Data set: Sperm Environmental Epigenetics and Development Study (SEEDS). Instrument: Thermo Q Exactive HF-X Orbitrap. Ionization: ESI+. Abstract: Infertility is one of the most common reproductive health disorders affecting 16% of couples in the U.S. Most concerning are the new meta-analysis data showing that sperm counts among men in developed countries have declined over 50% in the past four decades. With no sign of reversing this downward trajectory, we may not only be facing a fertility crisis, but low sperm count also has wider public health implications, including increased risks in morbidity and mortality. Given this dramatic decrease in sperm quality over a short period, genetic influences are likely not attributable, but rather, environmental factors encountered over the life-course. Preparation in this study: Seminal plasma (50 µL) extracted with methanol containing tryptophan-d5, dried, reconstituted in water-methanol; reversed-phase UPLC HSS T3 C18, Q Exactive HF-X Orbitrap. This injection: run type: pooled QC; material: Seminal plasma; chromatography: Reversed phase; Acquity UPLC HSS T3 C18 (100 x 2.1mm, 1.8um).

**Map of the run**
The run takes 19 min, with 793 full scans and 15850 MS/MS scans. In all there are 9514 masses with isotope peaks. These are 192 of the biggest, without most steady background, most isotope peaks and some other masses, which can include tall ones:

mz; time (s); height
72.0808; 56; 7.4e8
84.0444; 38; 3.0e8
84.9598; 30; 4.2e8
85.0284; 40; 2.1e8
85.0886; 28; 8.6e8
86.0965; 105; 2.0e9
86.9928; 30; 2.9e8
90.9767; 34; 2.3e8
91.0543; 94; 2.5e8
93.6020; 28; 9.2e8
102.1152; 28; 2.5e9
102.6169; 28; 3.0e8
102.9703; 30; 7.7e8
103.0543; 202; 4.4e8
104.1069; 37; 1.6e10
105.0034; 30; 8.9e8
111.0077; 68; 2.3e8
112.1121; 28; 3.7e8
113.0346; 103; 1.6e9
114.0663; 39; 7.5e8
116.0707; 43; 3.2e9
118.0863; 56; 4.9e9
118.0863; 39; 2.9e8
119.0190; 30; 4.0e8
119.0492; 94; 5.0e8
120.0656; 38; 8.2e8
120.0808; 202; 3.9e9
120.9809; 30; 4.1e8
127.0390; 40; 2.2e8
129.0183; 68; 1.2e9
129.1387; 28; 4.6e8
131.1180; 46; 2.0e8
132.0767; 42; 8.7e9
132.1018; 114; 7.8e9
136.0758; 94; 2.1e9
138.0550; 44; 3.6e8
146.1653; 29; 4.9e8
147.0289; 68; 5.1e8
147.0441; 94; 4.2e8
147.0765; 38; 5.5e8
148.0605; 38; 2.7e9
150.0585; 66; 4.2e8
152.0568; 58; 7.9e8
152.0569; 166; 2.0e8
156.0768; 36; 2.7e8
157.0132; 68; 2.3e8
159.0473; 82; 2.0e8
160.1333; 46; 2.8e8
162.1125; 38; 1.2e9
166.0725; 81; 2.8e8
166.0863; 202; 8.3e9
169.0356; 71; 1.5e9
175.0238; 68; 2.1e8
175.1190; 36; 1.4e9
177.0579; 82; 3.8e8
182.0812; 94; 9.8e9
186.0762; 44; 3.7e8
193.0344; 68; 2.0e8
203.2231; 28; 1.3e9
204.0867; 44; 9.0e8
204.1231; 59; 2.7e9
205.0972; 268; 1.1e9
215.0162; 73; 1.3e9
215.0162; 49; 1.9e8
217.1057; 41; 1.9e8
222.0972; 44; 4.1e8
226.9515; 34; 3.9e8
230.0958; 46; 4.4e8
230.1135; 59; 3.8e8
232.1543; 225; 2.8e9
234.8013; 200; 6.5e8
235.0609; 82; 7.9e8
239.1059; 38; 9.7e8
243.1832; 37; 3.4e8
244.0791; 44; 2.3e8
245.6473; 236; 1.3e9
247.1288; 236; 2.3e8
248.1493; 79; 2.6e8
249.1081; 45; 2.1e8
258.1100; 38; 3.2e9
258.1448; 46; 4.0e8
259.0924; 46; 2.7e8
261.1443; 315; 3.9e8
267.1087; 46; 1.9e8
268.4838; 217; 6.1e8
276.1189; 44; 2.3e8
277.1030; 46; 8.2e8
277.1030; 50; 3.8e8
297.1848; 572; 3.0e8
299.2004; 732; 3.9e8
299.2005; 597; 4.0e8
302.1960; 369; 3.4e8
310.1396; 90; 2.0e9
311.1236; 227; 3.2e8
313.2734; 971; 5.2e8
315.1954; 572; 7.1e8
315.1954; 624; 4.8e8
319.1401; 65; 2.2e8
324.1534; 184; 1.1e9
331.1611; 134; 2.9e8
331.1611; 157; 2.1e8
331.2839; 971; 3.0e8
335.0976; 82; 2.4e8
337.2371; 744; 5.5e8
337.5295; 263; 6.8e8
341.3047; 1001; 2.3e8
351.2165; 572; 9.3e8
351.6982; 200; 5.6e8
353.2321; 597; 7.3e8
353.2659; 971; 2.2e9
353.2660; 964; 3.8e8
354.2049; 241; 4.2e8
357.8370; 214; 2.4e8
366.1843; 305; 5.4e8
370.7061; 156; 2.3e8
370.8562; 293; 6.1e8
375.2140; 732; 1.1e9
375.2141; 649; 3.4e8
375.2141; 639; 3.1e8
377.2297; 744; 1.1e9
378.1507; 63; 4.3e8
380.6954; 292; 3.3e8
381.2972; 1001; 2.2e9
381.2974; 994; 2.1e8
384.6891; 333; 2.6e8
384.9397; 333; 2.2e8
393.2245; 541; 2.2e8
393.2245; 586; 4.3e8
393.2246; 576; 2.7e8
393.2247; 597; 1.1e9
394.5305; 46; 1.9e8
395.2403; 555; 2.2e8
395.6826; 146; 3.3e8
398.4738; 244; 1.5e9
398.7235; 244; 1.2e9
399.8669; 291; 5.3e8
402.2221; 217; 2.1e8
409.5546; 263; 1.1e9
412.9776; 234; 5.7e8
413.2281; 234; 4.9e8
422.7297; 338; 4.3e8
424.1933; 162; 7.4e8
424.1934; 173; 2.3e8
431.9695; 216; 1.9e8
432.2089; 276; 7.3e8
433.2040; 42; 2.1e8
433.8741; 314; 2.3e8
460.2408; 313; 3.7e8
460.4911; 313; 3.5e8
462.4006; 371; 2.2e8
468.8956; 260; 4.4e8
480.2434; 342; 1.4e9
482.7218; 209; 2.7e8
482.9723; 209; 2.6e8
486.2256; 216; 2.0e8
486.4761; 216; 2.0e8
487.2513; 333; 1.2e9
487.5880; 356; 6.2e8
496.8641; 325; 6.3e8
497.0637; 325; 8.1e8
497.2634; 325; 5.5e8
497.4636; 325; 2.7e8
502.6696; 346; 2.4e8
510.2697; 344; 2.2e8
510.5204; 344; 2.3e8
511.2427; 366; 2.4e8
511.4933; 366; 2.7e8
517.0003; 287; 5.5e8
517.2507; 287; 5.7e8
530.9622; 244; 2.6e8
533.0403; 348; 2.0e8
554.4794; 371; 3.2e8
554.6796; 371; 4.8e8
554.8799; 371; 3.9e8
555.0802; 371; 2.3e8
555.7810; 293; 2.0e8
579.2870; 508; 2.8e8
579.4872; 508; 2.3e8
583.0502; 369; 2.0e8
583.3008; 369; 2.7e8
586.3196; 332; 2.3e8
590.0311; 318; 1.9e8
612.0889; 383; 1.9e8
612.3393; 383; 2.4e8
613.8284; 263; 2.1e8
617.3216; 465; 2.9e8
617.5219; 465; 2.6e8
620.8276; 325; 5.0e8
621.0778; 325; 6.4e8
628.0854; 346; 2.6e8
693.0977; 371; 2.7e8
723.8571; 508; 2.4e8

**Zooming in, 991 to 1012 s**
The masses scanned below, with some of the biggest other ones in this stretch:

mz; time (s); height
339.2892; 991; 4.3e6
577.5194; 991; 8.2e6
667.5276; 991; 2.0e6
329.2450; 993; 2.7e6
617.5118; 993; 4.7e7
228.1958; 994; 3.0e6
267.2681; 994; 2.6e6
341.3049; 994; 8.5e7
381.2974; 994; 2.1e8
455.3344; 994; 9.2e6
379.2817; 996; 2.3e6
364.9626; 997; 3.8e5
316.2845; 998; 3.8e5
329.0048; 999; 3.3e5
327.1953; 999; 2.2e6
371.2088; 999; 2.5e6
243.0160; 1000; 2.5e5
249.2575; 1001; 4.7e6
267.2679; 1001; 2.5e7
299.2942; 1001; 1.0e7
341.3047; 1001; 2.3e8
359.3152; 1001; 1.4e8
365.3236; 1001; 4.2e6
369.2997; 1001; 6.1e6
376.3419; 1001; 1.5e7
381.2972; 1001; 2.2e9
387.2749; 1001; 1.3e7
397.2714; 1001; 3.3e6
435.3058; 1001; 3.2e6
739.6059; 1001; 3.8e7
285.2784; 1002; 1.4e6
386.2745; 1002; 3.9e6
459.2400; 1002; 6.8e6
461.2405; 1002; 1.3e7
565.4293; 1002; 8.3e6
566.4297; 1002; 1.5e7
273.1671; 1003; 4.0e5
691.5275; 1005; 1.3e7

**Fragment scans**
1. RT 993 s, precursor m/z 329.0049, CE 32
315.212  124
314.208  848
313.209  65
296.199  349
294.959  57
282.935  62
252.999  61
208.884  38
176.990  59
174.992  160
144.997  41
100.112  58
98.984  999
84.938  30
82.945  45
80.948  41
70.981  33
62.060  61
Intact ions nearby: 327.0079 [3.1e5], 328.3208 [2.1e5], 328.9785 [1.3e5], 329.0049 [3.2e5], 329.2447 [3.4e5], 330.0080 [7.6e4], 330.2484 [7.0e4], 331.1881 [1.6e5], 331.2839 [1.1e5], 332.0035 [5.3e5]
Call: Likely inorganic or metal-containing ion. A better scan would help confirm this. (p = 0.78) The spectrum may be mixed.

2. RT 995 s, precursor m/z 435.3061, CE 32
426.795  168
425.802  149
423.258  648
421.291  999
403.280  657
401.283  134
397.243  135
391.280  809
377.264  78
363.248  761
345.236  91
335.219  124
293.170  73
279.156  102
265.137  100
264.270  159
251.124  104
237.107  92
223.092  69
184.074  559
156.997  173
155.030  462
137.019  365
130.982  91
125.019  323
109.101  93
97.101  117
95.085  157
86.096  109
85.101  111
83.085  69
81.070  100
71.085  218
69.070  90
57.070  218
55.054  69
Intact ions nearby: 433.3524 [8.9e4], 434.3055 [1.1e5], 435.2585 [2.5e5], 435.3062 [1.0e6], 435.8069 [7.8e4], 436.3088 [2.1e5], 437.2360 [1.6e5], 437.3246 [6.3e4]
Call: Ranked ion formulas (unconfirmed): C21H43N2O7+, score 0.58. Under C21H43N2O7+: assigned product ions: 421.291 C20H41N2O7+, 403.280 C20H39N2O6+, 391.280 C19H39N2O6+, 363.248 C17H35N2O6+, 279.156 C11H23N2O6+, 251.124 C9H19N2O6+, 223.092 C7H15N2O6+, 155.030 C2H7N2O6+, 137.019 C2H5N2O5+, 109.101 C8H13+, 97.101 C7H13+, 95.085 C7H11+, 86.096 C5H12N+, 85.101 C6H13+, 83.085 C6H11+, 81.070 C6H9+, 71.085 C5H11+, 69.070 C5H9+, 57.070 C4H9+, 55.054 C4H7+. Losses from the precursor: CH4O to 403.280.

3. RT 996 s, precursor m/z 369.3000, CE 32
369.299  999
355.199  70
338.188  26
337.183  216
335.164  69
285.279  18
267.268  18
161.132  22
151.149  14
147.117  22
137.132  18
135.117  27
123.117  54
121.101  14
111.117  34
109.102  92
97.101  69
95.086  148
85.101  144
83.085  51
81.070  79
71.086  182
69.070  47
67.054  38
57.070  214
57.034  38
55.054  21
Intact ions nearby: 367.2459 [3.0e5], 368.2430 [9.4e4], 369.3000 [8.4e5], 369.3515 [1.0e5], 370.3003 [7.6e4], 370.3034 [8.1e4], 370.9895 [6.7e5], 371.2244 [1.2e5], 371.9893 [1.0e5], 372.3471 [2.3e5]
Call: Ion formula C22H41O4+; adduct and structure open. (p = 0.97).
Peak assignments:
- 369.299 = precursor
- 285.279 = C18H37O2+ (loss of C4H4O2)
- 267.268 = C18H35O+
- 161.132 = C12H17+
- 151.149 = C11H19+
- 147.117 = C11H15+
- 137.132 = C10H17+
- 135.117 = C10H15+
- 123.117 = C9H15+
- 121.101 = C9H13+
- 111.117 = C8H15+
- 109.102 = C8H13+
- 97.101 = C7H13+
- 95.086 = C7H11+
- 85.101 = C6H13+
- 83.085 = C6H11+
- 81.070 = C6H9+
- 71.086 = C5H11+
- 69.070 = C5H9+
- 67.054 = C5H7+
- 57.070 = C4H9+
- 57.034 = C3H5O+
- 55.054 = C4H7+

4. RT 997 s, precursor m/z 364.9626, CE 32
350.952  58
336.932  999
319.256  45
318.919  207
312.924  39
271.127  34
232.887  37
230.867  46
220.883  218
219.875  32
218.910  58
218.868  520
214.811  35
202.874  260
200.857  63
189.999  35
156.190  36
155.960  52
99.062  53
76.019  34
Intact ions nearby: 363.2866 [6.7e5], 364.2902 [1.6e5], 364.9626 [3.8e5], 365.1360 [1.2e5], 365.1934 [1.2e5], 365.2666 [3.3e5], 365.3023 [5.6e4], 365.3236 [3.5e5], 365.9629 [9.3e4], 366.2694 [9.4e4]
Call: Likely inorganic or metal-containing ion. (p = 0.80) The spectrum may be mixed.

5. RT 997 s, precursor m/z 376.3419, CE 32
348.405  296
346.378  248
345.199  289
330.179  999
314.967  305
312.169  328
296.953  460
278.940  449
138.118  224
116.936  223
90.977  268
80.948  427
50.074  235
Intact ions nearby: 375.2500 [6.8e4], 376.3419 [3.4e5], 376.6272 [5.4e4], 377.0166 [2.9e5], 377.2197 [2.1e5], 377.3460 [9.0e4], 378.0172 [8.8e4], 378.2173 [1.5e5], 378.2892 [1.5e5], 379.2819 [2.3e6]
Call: Ion formula C21H46NO4+; adduct and structure open. A better scan would help confirm this. Much of the strong signal is not assigned to this ion. The spectrum may be mixed.

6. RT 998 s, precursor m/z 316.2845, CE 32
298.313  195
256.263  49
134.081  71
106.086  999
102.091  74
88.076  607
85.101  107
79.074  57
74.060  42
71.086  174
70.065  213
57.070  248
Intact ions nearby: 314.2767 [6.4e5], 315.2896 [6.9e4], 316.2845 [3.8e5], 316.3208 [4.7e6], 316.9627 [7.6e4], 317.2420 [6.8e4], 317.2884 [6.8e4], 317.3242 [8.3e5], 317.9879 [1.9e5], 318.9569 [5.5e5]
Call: Ion C18H38NO3+, likely [M+H]+ of C18H37NO3; structure open. (p = 0.70) The spectrum may be mixed.
Peak assignments:
- 256.263 = C16H34NO+ (loss of C2H4O2)
- 134.081 = C5H12NO3+
- 106.086 = C4H12NO2+
- 102.091 = C5H12NO+
- 88.076 = C4H10NO+
- 85.101 = C6H13+
- 74.060 = C3H8NO+
- 71.086 = C5H11+
- 70.065 = C4H8N+
- 57.070 = C4H9+
Candidates for C18H37NO3 [M+H]+, with the chance of each:
- N,N-bis(2-hydroxyethyl)tetradecanamide, CCCCCCCCCCCCCC(=O)N(CCO)CCO: 25%
- not listed: 75%

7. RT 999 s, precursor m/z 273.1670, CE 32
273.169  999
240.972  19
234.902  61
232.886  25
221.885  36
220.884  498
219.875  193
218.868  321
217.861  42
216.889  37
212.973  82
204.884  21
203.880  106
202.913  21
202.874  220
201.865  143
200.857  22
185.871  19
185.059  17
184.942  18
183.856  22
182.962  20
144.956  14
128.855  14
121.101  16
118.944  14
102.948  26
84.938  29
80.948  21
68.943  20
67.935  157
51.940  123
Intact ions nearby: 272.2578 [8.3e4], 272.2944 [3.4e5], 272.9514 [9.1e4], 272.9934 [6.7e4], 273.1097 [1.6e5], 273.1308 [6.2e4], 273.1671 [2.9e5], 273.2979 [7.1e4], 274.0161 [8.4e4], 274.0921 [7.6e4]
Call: Likely inorganic or metal-containing ion. (p = 0.80) The spectrum may be mixed.

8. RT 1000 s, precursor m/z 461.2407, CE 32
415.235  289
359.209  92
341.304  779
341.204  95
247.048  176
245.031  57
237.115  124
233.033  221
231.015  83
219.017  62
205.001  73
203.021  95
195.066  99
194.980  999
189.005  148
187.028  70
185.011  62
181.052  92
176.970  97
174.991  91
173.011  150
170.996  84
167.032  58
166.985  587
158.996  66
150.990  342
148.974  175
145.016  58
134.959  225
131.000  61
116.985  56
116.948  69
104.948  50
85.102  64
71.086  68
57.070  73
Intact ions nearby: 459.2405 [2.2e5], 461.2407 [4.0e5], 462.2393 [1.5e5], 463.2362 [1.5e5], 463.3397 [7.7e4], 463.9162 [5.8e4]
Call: Losses from the precursor: CH2O2 to 415.235. Small ions: 85.102 C6H13+, 71.086 C5H11+, 57.070 C4H9+.

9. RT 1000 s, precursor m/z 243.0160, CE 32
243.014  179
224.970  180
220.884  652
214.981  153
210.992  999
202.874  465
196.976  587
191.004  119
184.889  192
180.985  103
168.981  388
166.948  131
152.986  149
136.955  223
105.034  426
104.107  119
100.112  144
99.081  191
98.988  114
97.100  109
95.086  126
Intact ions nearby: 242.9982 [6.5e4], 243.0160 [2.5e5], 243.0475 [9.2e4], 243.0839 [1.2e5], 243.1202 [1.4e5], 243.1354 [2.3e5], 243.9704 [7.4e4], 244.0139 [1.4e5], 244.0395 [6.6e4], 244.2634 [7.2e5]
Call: Likely inorganic or metal-containing ion. (p = 0.80) The spectrum may be mixed.

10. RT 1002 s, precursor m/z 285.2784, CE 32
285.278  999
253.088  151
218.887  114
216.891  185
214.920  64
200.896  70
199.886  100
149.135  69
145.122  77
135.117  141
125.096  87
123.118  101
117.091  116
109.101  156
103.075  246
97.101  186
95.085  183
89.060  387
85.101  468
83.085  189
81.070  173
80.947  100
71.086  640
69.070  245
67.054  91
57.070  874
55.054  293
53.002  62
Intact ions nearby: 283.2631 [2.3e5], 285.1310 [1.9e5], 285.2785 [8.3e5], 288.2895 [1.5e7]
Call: [M+H]+ of C18H36O2; a weak lead is stearic acid, CCCCCCCCCCCCCCCCCC(=O)O or something close to it. (p = 0.51). Class: Fatty Acyls.
Peak assignments:
- 285.278 = precursor
- 145.122 = C8H17O2+
- 135.117 = C10H15+
- 125.096 = C8H13O+
- 123.118 = C9H15+
- 117.091 = C6H13O2+
- 109.101 = C8H13+
- 103.075 = C5H11O2+
- 97.101 = C7H13+
- 95.085 = C7H11+
- 85.101 = C6H13+
- 83.085 = C6H11+
- 81.070 = C6H9+
- 71.086 = C5H11+
- 69.070 = C5H9+
- 67.054 = C5H7+
- 57.070 = C4H9+
- 55.054 = C4H7+

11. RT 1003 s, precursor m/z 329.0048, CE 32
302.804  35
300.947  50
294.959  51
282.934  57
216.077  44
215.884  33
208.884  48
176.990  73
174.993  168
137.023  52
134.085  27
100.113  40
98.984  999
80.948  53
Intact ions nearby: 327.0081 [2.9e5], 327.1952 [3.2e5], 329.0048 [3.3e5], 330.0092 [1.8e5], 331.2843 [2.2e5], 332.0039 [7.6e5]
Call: Likely inorganic or metal-containing ion. (p = 0.80)

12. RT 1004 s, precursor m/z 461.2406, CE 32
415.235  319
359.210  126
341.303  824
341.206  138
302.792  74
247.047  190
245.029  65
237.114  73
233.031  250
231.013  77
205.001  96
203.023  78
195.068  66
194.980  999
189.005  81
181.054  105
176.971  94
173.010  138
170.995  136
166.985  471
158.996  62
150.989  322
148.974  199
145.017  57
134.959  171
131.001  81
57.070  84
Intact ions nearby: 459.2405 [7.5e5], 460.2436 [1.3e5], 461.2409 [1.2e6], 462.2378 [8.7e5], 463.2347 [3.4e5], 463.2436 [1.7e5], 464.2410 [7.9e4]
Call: Losses from the precursor: CH2O2 to 415.235. Small ions: 57.070 C4H9+.

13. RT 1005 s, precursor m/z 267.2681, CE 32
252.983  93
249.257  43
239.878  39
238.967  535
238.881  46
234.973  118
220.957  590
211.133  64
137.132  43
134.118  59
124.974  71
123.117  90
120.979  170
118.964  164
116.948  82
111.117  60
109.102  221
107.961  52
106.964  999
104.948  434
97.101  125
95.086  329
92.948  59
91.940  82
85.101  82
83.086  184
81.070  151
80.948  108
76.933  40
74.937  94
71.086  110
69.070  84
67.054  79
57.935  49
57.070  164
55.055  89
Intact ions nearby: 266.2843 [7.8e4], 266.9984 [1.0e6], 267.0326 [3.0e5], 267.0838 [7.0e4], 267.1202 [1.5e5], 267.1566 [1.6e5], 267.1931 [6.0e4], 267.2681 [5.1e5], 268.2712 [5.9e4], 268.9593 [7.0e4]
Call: Appears at about the same time as scan 10, and together they fit one molecule, C18H36O2, as [M+H]+ there and [M+H-H2O]+ here. The ion is then C18H35O+.

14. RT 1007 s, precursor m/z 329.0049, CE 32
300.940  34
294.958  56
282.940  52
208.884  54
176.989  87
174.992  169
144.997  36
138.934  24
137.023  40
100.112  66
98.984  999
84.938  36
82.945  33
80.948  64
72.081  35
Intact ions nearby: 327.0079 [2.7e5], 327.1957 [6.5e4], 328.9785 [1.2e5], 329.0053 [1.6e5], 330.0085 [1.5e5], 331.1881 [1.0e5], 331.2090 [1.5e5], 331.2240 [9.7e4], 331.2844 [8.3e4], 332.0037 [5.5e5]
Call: Likely inorganic or metal-containing ion. A better scan would help confirm this. (p = 0.78)

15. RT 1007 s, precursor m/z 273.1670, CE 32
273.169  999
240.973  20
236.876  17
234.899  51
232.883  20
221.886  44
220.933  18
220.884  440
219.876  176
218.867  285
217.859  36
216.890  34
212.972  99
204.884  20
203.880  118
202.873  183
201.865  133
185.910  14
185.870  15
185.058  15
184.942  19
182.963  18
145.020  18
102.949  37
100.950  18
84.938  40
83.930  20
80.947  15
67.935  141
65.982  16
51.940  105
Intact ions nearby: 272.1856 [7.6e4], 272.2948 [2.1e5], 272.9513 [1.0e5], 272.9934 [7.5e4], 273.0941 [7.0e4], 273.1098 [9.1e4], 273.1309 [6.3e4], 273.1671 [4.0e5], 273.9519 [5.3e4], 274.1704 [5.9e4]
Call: Likely inorganic or metal-containing ion. (p = 0.80)

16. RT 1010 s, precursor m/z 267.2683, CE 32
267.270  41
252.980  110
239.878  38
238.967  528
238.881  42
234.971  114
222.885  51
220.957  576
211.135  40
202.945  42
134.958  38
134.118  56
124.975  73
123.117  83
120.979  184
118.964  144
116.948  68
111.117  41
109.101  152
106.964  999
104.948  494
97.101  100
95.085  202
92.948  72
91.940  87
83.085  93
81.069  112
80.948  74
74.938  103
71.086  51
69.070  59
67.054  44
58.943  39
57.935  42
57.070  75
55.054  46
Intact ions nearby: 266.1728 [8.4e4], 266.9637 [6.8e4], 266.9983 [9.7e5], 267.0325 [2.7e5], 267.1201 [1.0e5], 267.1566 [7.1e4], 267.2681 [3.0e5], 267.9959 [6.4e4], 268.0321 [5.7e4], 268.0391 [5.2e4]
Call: Elutes with scan 10, and the two masses fit one molecule, C18H36O2, as [M+H]+ there and [M+H-H2O]+ here. So this ion is probably C18H35O+.

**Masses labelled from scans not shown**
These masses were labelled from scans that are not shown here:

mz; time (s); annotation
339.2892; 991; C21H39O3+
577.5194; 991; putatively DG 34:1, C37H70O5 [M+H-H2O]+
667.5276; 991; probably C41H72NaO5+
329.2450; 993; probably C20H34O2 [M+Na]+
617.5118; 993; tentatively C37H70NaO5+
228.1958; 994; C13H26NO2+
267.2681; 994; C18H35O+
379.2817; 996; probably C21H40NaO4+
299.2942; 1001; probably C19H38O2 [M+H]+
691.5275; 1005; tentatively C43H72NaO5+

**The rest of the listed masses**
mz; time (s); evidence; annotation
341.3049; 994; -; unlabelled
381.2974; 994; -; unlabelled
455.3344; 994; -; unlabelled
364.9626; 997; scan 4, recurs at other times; probably an inorganic or metal-containing ion (perhaps background, or a peak's tail)
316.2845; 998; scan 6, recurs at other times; probably C18H37NO3 [M+H]+ (the spectrum may be mixed) (perhaps background, or a peak's tail)
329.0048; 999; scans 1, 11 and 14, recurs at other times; probably an inorganic or metal-containing ion (perhaps background, or a peak's tail)
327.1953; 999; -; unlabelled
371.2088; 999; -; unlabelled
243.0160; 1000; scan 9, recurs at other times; probably an inorganic or metal-containing ion (perhaps background, or a peak's tail)
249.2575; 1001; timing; probably [M+H-2H2O]+ of the molecule that gives 285.2784 (tentatively stearic acid or an isomer)
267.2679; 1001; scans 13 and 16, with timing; probably [M+H-H2O]+ of the molecule that gives 285.2784 (tentatively stearic acid or an isomer)
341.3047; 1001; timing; probably [M+H-H2O]+ of the molecule that gives 376.3419 (C21H42O4)
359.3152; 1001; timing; probably [M+H]+ of the molecule that gives 376.3419 (C21H42O4)
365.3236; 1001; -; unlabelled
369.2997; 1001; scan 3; C22H41O4+
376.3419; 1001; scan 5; probably C21H46NO4+ (the spectrum may be mixed), which with 359.3152, 381.2972, 397.2714, 341.3047 and 739.6059 fits [M+NH4]+ of C21H42O4
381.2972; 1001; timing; probably [M+Na]+ of the molecule that gives 376.3419 (C21H42O4)
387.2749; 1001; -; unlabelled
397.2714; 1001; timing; probably [M+K]+ of the molecule that gives 376.3419 (C21H42O4)
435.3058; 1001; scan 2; unlabelled
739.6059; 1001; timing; probably [2M+Na]+ of the molecule that gives 376.3419 (C21H42O4)
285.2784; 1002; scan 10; tentatively stearic acid or an isomer, C18H36O2 [M+H]+
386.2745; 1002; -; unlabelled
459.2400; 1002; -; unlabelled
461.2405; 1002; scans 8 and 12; unlabelled
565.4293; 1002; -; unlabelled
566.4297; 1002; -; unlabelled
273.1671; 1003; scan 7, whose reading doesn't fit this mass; unlabelled

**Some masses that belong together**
- At 1001 s, 6 masses probably come from one molecule, C21H42O4: 376.3419 [M+NH4]+, 359.3152 [M+H]+, 381.2972 [M+Na]+, 397.2714 [M+K]+, 341.3047 [M+H-H2O]+ and 739.6059 [2M+Na]+.
- At 1002 s, 3 masses probably come from one molecule, tentatively stearic acid or an isomer (C18H36O2): 285.2784 [M+H]+, 267.2679 [M+H-H2O]+ and 249.2575 [M+H-2H2O]+.